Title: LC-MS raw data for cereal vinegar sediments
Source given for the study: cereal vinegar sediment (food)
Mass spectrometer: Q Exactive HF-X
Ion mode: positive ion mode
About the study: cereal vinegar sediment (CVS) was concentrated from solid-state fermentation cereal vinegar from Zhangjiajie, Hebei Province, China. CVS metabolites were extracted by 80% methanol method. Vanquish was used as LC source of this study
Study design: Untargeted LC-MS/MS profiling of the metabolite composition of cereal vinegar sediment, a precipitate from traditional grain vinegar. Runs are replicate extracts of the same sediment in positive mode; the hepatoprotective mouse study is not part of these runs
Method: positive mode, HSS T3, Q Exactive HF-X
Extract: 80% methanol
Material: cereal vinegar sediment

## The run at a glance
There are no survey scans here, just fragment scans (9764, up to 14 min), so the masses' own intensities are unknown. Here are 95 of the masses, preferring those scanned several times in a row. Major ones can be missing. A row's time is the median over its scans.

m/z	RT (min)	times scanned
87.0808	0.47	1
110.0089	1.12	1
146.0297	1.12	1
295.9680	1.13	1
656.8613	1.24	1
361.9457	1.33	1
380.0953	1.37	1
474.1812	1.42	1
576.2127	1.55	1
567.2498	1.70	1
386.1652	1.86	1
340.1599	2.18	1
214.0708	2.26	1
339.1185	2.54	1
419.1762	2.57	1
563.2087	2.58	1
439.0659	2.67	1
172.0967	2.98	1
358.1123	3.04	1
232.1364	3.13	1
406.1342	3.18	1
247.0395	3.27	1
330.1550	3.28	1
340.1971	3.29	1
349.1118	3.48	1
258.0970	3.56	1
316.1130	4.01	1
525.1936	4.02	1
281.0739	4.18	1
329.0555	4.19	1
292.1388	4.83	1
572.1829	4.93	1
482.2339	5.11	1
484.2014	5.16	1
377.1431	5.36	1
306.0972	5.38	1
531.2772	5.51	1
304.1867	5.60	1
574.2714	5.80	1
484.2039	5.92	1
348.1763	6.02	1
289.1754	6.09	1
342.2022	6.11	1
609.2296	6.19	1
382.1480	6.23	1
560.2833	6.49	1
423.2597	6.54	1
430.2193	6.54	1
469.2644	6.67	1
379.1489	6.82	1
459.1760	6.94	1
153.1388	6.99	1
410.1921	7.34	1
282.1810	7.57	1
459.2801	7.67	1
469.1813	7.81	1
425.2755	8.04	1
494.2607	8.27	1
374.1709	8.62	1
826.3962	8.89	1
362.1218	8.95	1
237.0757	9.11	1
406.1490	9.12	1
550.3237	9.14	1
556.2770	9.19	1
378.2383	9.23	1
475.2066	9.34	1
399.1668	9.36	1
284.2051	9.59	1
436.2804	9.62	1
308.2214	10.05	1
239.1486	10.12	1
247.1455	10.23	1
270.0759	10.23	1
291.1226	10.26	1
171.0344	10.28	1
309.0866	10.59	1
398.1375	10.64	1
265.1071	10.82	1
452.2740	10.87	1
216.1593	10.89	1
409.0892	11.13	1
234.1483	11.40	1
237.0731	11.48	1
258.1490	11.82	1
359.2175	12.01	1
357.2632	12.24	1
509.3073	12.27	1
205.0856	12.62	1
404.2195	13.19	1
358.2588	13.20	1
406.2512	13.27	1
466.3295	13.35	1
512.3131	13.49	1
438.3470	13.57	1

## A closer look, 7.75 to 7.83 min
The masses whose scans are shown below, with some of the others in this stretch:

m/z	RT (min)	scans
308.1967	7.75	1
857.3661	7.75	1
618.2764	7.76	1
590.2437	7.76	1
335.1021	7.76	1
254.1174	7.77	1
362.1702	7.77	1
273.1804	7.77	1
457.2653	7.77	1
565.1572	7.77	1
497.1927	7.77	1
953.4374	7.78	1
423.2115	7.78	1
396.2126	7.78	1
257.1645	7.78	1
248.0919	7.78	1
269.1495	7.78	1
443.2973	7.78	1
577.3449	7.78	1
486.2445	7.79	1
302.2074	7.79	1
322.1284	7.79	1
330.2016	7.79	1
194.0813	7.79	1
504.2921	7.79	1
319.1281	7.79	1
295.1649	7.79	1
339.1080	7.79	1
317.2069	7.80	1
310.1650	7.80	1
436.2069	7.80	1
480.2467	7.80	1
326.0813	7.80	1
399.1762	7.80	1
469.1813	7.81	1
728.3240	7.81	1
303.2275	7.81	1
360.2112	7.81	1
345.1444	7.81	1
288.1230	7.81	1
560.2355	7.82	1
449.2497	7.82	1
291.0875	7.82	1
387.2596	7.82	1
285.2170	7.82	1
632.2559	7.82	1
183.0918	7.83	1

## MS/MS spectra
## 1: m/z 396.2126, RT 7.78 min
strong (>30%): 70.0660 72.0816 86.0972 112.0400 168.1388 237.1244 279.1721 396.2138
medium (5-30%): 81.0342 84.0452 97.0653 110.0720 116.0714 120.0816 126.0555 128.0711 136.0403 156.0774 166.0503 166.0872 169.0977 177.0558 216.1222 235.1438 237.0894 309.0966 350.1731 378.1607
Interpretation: Ion formula probably C19H30N3O6+.
Peak assignments:
- m/z 70.0660 C4H8N+
- m/z 72.0816 C4H10N+
- m/z 81.0342 C5H5O+
- m/z 84.0452 C4H6NO+
- m/z 86.0972 C5H12N+
- m/z 97.0653 C6H9O+
- m/z 110.0720 C5H8N3+
- m/z 112.0400 C5H6NO2+
- m/z 116.0714 C5H10NO2+
- m/z 120.0816 C8H10N+
- m/z 126.0555 C6H8NO2+
- m/z 128.0711 C6H10NO2+
- m/z 136.0403 C7H6NO2+
- m/z 156.0774 C6H10N3O2+
- m/z 166.0503 C8H8NO3+
- m/z 166.0872 C9H12NO2+
- m/z 168.1388 C10H18NO+
- m/z 169.0977 C8H13N2O2+
- m/z 177.0558 C10H9O3+
- m/z 237.1244 C12H17N2O3+
- m/z 279.1721 C15H23N2O3+
- m/z 350.1731 C17H24N3O5+
- m/z 396.2138 precursor

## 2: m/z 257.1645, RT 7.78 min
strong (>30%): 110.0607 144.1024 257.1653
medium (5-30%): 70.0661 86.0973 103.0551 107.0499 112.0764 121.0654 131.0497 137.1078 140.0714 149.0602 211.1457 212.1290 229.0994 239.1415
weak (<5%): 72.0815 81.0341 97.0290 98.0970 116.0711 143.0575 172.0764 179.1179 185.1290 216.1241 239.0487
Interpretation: Fragments with one fitting formula: 137.1078 C8H13N2+, 121.0654 C8H9O+, 112.0764 C6H10NO+, 110.0607 C6H8NO+, 107.0499 C7H7O+, 103.0551 C8H7+, 98.0970 C6H12N+, 86.0973 C5H12N+, 81.0341 C5H5O+, 72.0815 C4H10N+. Commonly read as 86.0973 (leucine or isoleucine immonium), though other structures fit.

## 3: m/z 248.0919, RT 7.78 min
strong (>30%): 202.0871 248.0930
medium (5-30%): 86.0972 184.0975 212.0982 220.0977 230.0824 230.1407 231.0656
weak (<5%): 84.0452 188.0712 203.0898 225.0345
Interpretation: The ion is C13H14NO4+.
Peak assignments:
- m/z 202.0871 C12H12NO2+
- m/z 220.0977 C12H14NO3+
- m/z 230.0824 C13H12NO3+
- m/z 231.0656 C13H11O4+
- m/z 248.0930 precursor

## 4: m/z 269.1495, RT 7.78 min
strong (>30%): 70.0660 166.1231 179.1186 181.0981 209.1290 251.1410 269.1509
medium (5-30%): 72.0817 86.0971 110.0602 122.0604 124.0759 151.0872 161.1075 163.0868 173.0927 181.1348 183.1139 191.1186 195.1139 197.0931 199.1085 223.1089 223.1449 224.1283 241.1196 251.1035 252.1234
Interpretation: The ion is C13H21N2O4+.
Peak assignments:
- m/z 70.0660 C4H8N+
- m/z 72.0817 C4H10N+
- m/z 86.0971 C5H12N+
- m/z 110.0602 C6H8NO+
- m/z 122.0604 C7H8NO+
- m/z 124.0759 C7H10NO+
- m/z 151.0872 C8H11N2O+
- m/z 161.1075 C10H13N2+
- m/z 163.0868 C9H11N2O+
- m/z 166.1231 C10H16NO+
- m/z 173.0927 C7H13N2O3+
- m/z 179.1186 C10H15N2O+
- m/z 181.0981 C9H13N2O2+
- m/z 181.1348 C10H17N2O+
- m/z 183.1139 C9H15N2O2+
- m/z 191.1186 C11H15N2O+
- m/z 195.1139 C10H15N2O2+
- m/z 197.0931 C9H13N2O3+
- m/z 199.1085 C9H15N2O3+
- m/z 209.1290 C11H17N2O2+
- m/z 223.1089 C11H15N2O3+
- m/z 223.1449 C12H19N2O2+
- m/z 224.1283 C12H18NO3+
- m/z 241.1196 C11H17N2O4+
- m/z 251.1410 C13H19N2O3+
- m/z 252.1234 C13H18NO4+
- m/z 269.1509 precursor

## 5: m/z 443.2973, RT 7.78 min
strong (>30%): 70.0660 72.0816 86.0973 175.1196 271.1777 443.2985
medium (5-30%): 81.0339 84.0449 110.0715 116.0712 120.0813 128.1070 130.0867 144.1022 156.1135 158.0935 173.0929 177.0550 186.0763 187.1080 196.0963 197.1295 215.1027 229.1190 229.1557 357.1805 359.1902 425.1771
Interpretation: Likely formula C20H38N6O5 ([M+H]+, ion C20H39N6O5+).
Peak assignments:
- m/z 70.0660 C4H8N+
- m/z 72.0816 C4H10N+
- m/z 81.0339 C5H5O+
- m/z 84.0449 C4H6NO+
- m/z 86.0973 C5H12N+
- m/z 110.0715 C5H8N3+
- m/z 116.0712 C5H10NO2+
- m/z 120.0813 C8H10N+
- m/z 128.1070 C7H14NO+
- m/z 130.0867 C6H12NO2+
- m/z 144.1022 C7H14NO2+
- m/z 156.1135 C7H14N3O+
- m/z 158.0935 C6H12N3O2+
- m/z 173.0929 C7H13N2O3+
- m/z 175.1196 C6H15N4O2+
- m/z 177.0550 C10H9O3+
- m/z 186.0763 C8H12NO4+
- m/z 187.1080 C8H15N2O3+
- m/z 197.1295 C10H17N2O2+
- m/z 215.1027 C9H15N2O4+
- m/z 229.1190 C10H17N2O4+
- m/z 229.1557 C11H21N2O3+
- m/z 271.1777 C12H23N4O3+
- m/z 443.2985 precursor

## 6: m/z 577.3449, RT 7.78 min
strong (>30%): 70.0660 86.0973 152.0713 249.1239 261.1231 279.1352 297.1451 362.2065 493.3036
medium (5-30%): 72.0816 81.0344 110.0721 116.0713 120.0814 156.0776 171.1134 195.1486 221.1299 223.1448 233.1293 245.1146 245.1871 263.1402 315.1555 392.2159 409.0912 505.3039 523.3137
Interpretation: Fragments with one fitting formula: 171.1134 C8H15N2O2+, 156.0776 C6H10N3O2+, 152.0713 C8H10NO2+, 120.0814 C8H10N+, 116.0713 C5H10NO2+, 110.0721 C5H8N3+, 86.0973 C5H12N+, 81.0344 C5H5O+, 72.0816 C4H10N+, 70.0660 C4H8N+. Commonly read as 110.0721 (histidine immonium), 86.0973 (leucine or isoleucine immonium), 70.0660 (proline immonium), though other structures fit.

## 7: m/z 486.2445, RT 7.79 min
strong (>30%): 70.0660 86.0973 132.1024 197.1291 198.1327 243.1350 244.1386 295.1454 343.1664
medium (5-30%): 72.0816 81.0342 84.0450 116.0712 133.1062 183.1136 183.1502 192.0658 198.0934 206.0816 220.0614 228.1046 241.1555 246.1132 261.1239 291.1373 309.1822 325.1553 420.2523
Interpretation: Fragments with one fitting formula: 132.1024 C6H14NO2+, 116.0712 C5H10NO2+, 86.0973 C5H12N+, 84.0450 C4H6NO+, 81.0342 C5H5O+, 72.0816 C4H10N+, 70.0660 C4H8N+. Commonly read as 86.0973 (leucine or isoleucine immonium), 84.0450 (glutamate or glutamine fragment), 70.0660 (proline immonium), though other structures fit.

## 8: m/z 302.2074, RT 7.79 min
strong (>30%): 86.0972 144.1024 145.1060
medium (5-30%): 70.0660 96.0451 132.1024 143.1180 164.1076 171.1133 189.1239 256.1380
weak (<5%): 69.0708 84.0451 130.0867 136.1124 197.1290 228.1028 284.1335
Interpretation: Ion formula probably C14H28N3O4+.
Peak assignments:
- m/z 70.0660 C4H8N+
- m/z 86.0972 C5H12N+
- m/z 96.0451 C5H6NO+
- m/z 132.1024 C6H14NO2+
- m/z 136.1124 C9H14N+
- m/z 143.1180 C7H15N2O+
- m/z 144.1024 C7H14NO2+
- m/z 164.1076 C10H14NO+
- m/z 171.1133 C8H15N2O2+
- m/z 189.1239 C8H17N2O3+
- m/z 197.1290 C10H17N2O2+
Structure candidates for C14H27N3O4 [M+H]+, most likely first:
- CC(C)CC(N)C(=O)NCC(=O)NC(CC(C)C)C(=O)O, p=14%
- Ile-Gly-Ile, CCC(C)C(N)C(=O)NCC(=O)NC(C(=O)O)C(C)CC, p=8%
- Ile-Gly-Leu, CCC(C)C(N)C(=O)NCC(=O)NC(CC(C)C)C(=O)O, p=7%
- Leu-Gly-Ile, CCC(C)C(NC(=O)CNC(=O)C(N)CC(C)C)C(=O)O, p=5%
- something else, p=66%

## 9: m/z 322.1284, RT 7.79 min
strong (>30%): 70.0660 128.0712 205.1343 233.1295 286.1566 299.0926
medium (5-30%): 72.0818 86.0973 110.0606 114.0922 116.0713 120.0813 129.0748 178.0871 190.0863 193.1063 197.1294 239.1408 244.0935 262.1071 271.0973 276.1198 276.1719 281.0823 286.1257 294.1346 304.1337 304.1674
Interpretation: The ion is C16H20NO6+. This scan alone may not settle the call.

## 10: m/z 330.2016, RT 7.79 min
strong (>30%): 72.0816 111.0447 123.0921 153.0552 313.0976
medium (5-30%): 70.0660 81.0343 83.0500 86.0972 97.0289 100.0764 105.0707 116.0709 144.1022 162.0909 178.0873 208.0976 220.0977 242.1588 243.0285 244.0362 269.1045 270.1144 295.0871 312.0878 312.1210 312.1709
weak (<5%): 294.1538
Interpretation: Fragments with one fitting formula: 153.0552 C8H9O3+, 144.1022 C7H14NO2+, 123.0921 C7H11N2+, 116.0709 C5H10NO2+, 111.0447 C6H7O2+, 105.0707 C8H9+, 100.0764 C5H10NO+, 97.0289 C5H5O2+, 86.0972 C5H12N+, 83.0500 C5H7O+, 81.0343 C5H5O+, 72.0816 C4H10N+, 70.0660 C4H8N+. Commonly read as 86.0972 (leucine or isoleucine immonium), 70.0660 (proline immonium), though other structures fit.

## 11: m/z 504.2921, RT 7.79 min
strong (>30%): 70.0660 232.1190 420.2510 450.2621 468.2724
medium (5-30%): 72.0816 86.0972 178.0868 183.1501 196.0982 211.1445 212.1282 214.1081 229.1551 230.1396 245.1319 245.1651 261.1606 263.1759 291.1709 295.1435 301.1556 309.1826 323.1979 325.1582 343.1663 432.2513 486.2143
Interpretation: Neutral losses: 2 H2O to 468.2724, 3 H2O to 450.2621. Fragments with one fitting formula: 86.0972 C5H12N+, 72.0816 C4H10N+, 70.0660 C4H8N+. Commonly read as 86.0972 (leucine or isoleucine immonium), 70.0660 (proline immonium), though other structures fit.

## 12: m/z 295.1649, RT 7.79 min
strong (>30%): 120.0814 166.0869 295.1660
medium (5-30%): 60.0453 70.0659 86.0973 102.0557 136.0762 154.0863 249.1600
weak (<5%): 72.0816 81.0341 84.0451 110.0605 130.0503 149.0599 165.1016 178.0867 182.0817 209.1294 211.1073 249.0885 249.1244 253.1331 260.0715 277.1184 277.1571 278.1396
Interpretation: Likely formula C15H22N2O4 ([M+H]+, ion C15H23N2O4+).
Peak assignments:
- m/z 60.0453 C2H6NO+
- m/z 70.0659 C4H8N+
- m/z 72.0816 C4H10N+
- m/z 81.0341 C5H5O+
- m/z 84.0451 C4H6NO+
- m/z 86.0973 C5H12N+
- m/z 102.0557 C4H8NO2+
- m/z 110.0605 C6H8NO+
- m/z 120.0814 C8H10N+
- m/z 130.0503 C5H8NO3+
- m/z 136.0762 C8H10NO+
- m/z 149.0599 C9H9O2+
- m/z 154.0863 C8H12NO2+
- m/z 166.0869 C9H12NO2+
- m/z 178.0867 C10H12NO2+
- m/z 182.0817 C9H12NO3+
- m/z 209.1294 C11H17N2O2+
- m/z 249.1244 C13H17N2O3+
- m/z 249.1600 C14H21N2O2+
- m/z 278.1396 C15H20NO4+
- m/z 295.1660 precursor

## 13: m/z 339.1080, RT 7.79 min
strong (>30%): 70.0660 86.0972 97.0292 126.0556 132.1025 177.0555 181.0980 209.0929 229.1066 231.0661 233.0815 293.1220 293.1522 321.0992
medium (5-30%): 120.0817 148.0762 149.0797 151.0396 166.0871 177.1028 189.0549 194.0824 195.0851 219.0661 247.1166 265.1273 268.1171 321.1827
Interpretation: Neutral losses: H2O to 321.0992, C6H10O5 to 177.0555. Fragments with one fitting formula: 166.0871 C9H12NO2+, 132.1025 C6H14NO2+, 126.0556 C6H8NO2+, 120.0817 C8H10N+, 97.0292 C5H5O2+, 86.0972 C5H12N+, 70.0660 C4H8N+. Commonly read as 120.0817 (phenylalanine immonium), 86.0972 (leucine or isoleucine immonium), 70.0660 (proline immonium), though other structures fit.

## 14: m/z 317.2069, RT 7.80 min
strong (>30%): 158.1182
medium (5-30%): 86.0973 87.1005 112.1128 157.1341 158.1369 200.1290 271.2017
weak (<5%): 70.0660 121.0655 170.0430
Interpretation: Likely formula C15H28N2O5 ([M+H]+, ion C15H29N2O5+). Likely class: Carboxylic acids and derivatives.
Peak assignments:
- m/z 86.0973 C5H12N+
- m/z 112.1128 C7H14N+
- m/z 157.1341 C8H17N2O+
- m/z 158.1182 C8H16NO2+
- m/z 200.1290 C10H18NO3+

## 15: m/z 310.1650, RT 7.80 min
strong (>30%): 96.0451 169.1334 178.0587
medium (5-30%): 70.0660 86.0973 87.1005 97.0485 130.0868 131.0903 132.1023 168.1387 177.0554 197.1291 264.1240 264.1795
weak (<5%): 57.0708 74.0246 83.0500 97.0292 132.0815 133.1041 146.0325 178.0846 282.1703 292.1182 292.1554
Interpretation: Ion formula probably C16H24NO5+.
Peak assignments:
- m/z 70.0660 C4H8N+
- m/z 74.0246 C2H4NO2+
- m/z 86.0973 C5H12N+
- m/z 96.0451 C5H6NO+
- m/z 97.0292 C5H5O2+
- m/z 130.0868 C6H12NO2+
- m/z 132.1023 C6H14NO2+
- m/z 168.1387 C10H18NO+
- m/z 177.0554 C10H9O3+
- m/z 264.1240 C14H18NO4+

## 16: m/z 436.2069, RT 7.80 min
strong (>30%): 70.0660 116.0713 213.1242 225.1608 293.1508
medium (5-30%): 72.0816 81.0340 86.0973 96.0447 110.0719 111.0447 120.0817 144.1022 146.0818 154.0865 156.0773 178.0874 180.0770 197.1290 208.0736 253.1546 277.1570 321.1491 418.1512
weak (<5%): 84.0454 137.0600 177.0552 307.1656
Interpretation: Ranked ion formulas (unconfirmed): C21H30N3O7+, score 0.17. Fragments with one fitting formula: 156.0773 C6H10N3O2+, 146.0818 C6H12NO3+, 144.1022 C7H14NO2+, 120.0817 C8H10N+, 116.0713 C5H10NO2+, 111.0447 C6H7O2+, 110.0719 C5H8N3+, 96.0447 C5H6NO+, 86.0973 C5H12N+, 81.0340 C5H5O+, 72.0816 C4H10N+, 70.0660 C4H8N+. Commonly read as 86.0973 (leucine or isoleucine immonium), 70.0660 (proline immonium), though other structures fit.

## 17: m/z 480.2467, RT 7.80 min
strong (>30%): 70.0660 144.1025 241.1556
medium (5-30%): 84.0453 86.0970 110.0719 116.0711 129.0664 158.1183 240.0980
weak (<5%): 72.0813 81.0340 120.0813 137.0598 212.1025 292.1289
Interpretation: Fragments with one fitting formula: 158.1183 C8H16NO2+, 144.1025 C7H14NO2+, 129.0664 C5H9N2O2+, 116.0711 C5H10NO2+, 110.0719 C5H8N3+, 86.0970 C5H12N+, 84.0453 C4H6NO+, 70.0660 C4H8N+. Commonly read as 70.0660 (proline immonium), though other structures fit.

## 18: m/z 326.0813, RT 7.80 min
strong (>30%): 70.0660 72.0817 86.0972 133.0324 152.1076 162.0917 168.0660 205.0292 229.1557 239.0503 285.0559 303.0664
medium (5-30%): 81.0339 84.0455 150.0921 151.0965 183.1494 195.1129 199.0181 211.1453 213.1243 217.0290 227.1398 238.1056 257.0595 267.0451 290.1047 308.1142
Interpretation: Fragments with one fitting formula: 168.0660 C8H10NO3+, 152.1076 C9H14NO+, 150.0921 C9H12NO+, 86.0972 C5H12N+, 81.0339 C5H5O+, 72.0817 C4H10N+, 70.0660 C4H8N+. Commonly read as 86.0972 (leucine or isoleucine immonium), 70.0660 (proline immonium), though other structures fit.

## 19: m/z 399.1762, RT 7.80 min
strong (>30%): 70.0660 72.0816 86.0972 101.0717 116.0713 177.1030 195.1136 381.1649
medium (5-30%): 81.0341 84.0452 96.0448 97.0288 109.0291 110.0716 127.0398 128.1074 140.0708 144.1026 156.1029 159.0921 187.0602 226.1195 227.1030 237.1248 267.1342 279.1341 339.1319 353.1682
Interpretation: Formula C18H26N2O8 ([M+H]+), rings plus double bonds: 7. No structure assigned.
Peak assignments:
- m/z 70.0660 C4H8N+
- m/z 72.0816 C4H10N+
- m/z 81.0341 C5H5O+
- m/z 84.0452 C4H6NO+
- m/z 86.0972 C5H12N+
- m/z 96.0448 C5H6NO+
- m/z 97.0288 C5H5O2+
- m/z 101.0717 C4H9N2O+
- m/z 109.0291 C6H5O2+
- m/z 116.0713 C5H10NO2+
- m/z 127.0398 C6H7O3+
- m/z 128.1074 C7H14NO+
- m/z 140.0708 C7H10NO2+
- m/z 144.1026 C7H14NO2+
- m/z 156.1029 C8H14NO2+
- m/z 159.0921 C10H11N2+
- m/z 177.1030 C10H13N2O+
- m/z 187.0602 C8H11O5+
- m/z 195.1136 C10H15N2O2+
- m/z 227.1030 C10H15N2O4+
- m/z 237.1248 C12H17N2O3+
- m/z 267.1342 C13H19N2O4+
- m/z 339.1319 C16H21NO7+•

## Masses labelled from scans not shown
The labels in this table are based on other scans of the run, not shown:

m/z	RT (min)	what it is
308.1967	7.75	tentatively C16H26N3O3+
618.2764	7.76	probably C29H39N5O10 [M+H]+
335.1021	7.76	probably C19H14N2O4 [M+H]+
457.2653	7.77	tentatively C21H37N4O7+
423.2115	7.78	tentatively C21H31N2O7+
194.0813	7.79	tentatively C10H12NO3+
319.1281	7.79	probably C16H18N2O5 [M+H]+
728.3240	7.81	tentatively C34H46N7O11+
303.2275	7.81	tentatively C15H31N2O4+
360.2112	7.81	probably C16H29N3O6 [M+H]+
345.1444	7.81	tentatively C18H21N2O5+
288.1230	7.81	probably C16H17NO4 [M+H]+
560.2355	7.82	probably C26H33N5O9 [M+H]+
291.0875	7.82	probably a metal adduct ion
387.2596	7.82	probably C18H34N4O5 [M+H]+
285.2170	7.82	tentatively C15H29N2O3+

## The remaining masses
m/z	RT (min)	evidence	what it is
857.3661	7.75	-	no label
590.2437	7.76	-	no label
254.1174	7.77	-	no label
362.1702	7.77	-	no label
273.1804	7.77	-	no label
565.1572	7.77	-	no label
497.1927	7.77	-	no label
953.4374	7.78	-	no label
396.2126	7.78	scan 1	tentatively C19H30N3O6+
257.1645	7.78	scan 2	no label
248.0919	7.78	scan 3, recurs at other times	C13H14NO4+ (perhaps background, or a peak's tail)
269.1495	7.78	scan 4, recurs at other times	C13H21N2O4+ (perhaps background, or a peak's tail)
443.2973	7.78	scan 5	probably C20H38N6O5 [M+H]+
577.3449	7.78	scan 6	no label
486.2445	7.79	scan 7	no label
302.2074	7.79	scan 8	tentatively C14H28N3O4+
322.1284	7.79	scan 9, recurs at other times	probably C16H20NO6+ (perhaps background, or a peak's tail)
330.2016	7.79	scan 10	no label
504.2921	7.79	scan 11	no label
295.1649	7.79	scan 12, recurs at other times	probably C15H22N2O4 [M+H]+ (perhaps background, or a peak's tail)
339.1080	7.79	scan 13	no label
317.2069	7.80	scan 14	probably C15H28N2O5 [M+H]+
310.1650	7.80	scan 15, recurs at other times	tentatively C16H24NO5+ (perhaps background, or a peak's tail)
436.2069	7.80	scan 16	no label
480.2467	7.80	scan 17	no label
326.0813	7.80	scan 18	no label
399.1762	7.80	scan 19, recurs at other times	probably C18H26N2O8 [M+H]+ (perhaps background, or a peak's tail)
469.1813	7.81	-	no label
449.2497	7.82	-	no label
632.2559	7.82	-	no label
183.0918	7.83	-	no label